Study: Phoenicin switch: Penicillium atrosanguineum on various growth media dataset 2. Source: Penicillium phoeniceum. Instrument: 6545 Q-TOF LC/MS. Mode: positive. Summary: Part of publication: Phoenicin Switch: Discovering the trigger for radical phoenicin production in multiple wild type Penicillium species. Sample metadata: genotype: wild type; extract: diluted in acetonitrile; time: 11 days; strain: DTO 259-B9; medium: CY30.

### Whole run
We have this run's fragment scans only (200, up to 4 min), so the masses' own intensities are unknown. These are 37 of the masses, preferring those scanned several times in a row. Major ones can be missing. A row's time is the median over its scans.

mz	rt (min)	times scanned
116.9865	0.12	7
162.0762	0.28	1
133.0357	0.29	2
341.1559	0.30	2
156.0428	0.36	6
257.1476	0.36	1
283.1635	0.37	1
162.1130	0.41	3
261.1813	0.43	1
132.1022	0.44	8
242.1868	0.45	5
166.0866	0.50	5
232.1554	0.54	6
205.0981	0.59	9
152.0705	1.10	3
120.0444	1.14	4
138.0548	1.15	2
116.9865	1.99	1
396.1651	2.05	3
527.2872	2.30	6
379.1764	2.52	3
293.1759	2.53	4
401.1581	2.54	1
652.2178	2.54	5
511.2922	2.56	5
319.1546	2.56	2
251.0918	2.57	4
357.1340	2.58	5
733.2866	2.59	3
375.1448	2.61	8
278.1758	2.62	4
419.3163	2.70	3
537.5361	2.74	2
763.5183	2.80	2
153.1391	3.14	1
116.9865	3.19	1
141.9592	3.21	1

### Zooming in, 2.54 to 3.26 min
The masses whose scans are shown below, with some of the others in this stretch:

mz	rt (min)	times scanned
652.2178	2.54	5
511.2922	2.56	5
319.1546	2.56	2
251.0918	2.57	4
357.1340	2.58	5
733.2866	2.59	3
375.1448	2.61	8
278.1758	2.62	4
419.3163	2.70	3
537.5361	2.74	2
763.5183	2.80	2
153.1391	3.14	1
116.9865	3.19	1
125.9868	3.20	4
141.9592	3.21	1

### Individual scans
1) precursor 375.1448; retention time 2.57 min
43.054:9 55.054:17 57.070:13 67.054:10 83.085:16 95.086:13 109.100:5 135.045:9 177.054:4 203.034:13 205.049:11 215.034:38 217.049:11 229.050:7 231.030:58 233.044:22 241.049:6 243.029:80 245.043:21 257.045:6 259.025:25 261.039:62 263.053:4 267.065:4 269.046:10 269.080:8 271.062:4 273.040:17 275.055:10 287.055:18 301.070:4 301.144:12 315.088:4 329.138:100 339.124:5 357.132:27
Losses from the precursor: H2O to 357.132, CH2O2 to 329.138, C2H2O3 to 301.144. Assigned ions: 329.138 C19H21O5+, 243.029 C13H7O5+. Likely formula C20H22O7 ([M+H]+, ion C20H23O7+). (p = 0.90)

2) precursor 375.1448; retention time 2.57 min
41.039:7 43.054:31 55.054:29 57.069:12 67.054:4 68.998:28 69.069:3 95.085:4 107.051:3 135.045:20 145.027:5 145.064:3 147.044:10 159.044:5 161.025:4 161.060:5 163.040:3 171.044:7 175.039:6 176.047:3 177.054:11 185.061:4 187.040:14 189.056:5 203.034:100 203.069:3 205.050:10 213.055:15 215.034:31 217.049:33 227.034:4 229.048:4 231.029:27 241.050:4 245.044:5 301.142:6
Reads as metal adduct ion. (p = 0.52)

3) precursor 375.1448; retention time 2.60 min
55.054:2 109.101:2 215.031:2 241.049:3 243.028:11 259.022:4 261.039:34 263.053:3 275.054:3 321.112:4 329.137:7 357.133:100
Losses from the precursor: H2O to 357.133. Tentative composition C20H23O7+. (p = 0.50)

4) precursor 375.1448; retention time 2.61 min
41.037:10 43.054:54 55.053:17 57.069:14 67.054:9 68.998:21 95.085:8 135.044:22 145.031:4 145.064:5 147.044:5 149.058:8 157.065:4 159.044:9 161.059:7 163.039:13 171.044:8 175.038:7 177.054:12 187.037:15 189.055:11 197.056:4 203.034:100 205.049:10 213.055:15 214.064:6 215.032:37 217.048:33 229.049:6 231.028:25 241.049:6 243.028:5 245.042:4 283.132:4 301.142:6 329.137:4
Reads as metal adduct ion. (p = 0.52)

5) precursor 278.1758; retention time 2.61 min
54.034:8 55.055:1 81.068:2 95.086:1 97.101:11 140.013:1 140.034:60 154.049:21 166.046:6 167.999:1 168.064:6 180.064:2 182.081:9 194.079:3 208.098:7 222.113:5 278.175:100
C16H23NO3, [M+H]+: 2-hydroxy-6,6a,8,10-tetramethyl-6,7,8,9,10,10a-hexahydroisochromeno[4,3-c]pyridin-1-one or an isomer (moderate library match). C1(C)CC(C)C2c3c(ccn(O)c3=O)OC(C)C2(C)C1. Class: Organoheterocyclic compounds > Benzopyrans.

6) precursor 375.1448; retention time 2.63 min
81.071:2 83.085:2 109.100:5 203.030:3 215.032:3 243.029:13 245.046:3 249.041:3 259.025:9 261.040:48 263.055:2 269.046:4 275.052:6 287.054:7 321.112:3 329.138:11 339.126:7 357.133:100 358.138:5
Losses from the precursor: H2O to 357.133, CH2O2 to 329.138. Tentative composition C20H23O7+. (p = 0.50)

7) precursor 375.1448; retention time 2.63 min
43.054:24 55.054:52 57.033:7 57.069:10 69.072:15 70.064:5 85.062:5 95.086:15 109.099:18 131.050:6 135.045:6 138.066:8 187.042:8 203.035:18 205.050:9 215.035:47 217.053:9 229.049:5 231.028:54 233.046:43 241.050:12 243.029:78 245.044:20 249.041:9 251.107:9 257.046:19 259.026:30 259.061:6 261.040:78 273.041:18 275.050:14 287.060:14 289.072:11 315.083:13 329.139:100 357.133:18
Losses from the precursor: H2O to 357.133, CH2O2 to 329.139. Fragment formulas: 329.139 C19H21O5+, 261.040 C13H9O6+, 243.029 C13H7O5+, 231.028 C12H7O5+, 215.035 C12H7O4+, 55.054 C4H7+. Likely formula C20H22O7 ([M+H]+, ion C20H23O7+). (p = 0.89)

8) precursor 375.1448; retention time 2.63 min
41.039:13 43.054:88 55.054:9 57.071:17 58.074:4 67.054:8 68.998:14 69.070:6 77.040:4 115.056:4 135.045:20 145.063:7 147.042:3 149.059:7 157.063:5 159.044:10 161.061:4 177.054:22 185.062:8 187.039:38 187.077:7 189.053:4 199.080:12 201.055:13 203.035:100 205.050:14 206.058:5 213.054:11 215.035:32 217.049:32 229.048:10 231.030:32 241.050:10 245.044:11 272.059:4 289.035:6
Reads as metal adduct ion. (p = 0.52)

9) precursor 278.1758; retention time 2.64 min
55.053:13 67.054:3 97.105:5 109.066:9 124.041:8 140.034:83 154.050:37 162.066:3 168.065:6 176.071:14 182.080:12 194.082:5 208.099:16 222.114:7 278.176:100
Assigned product ions: 182.080 C9H12NO3+, 176.071 C10H10NO2+, 154.050 C7H8NO3+, 140.034 C6H6NO3+. C16H23NO3, [M+H]+: 2-hydroxy-6,6a,8,10-tetramethyl-6,7,8,9,10,10a-hexahydroisochromeno[4,3-c]pyridin-1-one or an isomer (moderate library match). CC1CC(C)C2c3c(ccn(O)c3=O)OC(C)C2(C)C1. Compound class: Organoheterocyclic compounds > Benzopyrans.

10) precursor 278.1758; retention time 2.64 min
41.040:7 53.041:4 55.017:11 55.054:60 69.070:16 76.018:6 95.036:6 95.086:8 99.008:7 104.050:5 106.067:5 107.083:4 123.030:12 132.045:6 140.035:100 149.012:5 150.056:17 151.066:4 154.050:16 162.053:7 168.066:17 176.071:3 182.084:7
Peaks explained: 168.066 C8H10NO3+, 150.056 C8H8NO2+, 140.035 C6H6NO3+, 55.054 C4H7+. Tentative composition C16H24NO3+. (p = 0.82).
Structure candidates for C16H23NO3 [M+H]+, most likely first:
  Cordypyridone B, C=CC1(C)CC(C)CC(C)C1c1c(O)ccn(O)c1=O (10%)
  CC1CC(C)C2c3c(ccn(O)c3=O)OC(C)C2(C)C1 (10%)
  Hypocrellutin A, CC1CC(C)C2c3c(ccn(O)c3=O)OC(C)(C1)C2C (4%)
  C=CCC1CC(C)CC(C)C1c1c(O)ccn(O)c1=O (3%)
  not listed (73%)

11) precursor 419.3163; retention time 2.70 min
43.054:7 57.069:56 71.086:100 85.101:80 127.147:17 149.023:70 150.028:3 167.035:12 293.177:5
[M+H]+ of C26H42O4; probably Diisononyl phthalate, CC(C)CCCCCCOC(=O)c1ccccc1C(=O)OCCCCCCC(C)C or a near isomer. (p = 0.71) Class: Benzene and substituted derivatives. This scan alone may not settle the call.

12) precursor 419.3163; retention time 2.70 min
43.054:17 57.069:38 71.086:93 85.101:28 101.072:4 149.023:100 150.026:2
[M+H]+ of C26H42O4; probably Diisononyl phthalate, CC(C)CCCCCCOC(=O)c1ccccc1C(=O)OCCCCCCC(C)C or a near isomer. (p = 0.71) Class: Benzene and substituted derivatives. This scan alone may not settle the call.

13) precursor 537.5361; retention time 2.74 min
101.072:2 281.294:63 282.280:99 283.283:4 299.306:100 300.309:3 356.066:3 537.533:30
Tentatively N-[2-(hexadecanoylamino)ethyl]hexadecanamide, CCCCCCCCCCCCCCCC(=O)NCCNC(=O)CCCCCCCCCCCCCCC or a related isomer (C34H68N2O2, [M+H]+). (p = 0.67) Class: Fatty Acyls.

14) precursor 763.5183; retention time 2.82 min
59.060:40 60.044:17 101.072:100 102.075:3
Low-mass fragments fit 101.072 C4H9N2O+, 60.044 C2H6NO+, 59.060 C2H7N2+. Formula: undetermined. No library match.

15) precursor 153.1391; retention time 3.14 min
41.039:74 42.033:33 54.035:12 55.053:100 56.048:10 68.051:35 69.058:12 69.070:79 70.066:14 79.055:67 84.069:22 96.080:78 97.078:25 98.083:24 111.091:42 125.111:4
Assigned product ions: 96.080 C6H10N+, 69.070 C5H9+, 55.053 C4H7+, 41.039 C3H5+. Tentative: 1,8-Diazabicyclo[5.4.0]undec-7-ene (C9H16N2, [M+H]+), C1CCC2=NCCCN2CC1, or a close isomer. Class: Organoheterocyclic compounds / Azepanes.

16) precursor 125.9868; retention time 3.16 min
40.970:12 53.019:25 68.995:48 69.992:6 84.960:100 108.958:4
Reads as inorganic or metal-containing ion. This scan alone may not settle the call. (p = 0.72)

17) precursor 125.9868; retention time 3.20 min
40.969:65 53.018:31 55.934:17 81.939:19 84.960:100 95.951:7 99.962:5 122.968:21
Reads as inorganic or metal-containing ion. (p = 0.80)

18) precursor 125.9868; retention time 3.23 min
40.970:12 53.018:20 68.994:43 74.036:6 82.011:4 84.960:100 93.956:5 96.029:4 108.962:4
Reads as inorganic or metal-containing ion. This scan alone may not settle the call. (p = 0.78)

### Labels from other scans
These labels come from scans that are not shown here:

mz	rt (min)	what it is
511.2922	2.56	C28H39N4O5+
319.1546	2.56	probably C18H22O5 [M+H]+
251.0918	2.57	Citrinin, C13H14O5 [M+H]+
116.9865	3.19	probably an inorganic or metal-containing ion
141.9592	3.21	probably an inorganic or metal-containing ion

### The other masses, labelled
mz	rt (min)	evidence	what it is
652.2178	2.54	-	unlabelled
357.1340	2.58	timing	probably [M+H-H2O]+ of the molecule that gives 375.1448 (C20H22O7)
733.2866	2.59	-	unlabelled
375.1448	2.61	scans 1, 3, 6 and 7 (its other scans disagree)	probably C20H22O7 [M+H]+
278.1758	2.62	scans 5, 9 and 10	tentatively 2-hydroxy-6,6a,8,10-tetramethyl-6,7,8,9,10,10a-hexahydroisochromeno[4,3-c]pyridin-1-one or an isomer, C16H23NO3 [M+H]+
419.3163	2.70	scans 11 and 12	likely Diisononyl phthalate or an isomer, C26H42O4 [M+H]+, usually a lab contaminant
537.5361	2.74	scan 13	tentatively N-[2-(hexadecanoylamino)ethyl]hexadecanamide or an isomer, C34H68N2O2 [M+H]+, usually a lab contaminant
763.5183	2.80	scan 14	unlabelled
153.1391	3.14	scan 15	tentatively 1,8-Diazabicyclo[5.4.0]undec-7-ene or an isomer, C9H16N2 [M+H]+, usually a lab contaminant
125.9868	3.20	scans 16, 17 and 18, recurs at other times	probably an inorganic or metal-containing ion (perhaps background, or a peak's tail)

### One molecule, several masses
- At 2.61 min, 2 masses probably come from one molecule, C20H22O7: 375.1448 [M+H]+ and 357.1340 [M+H-H2O]+.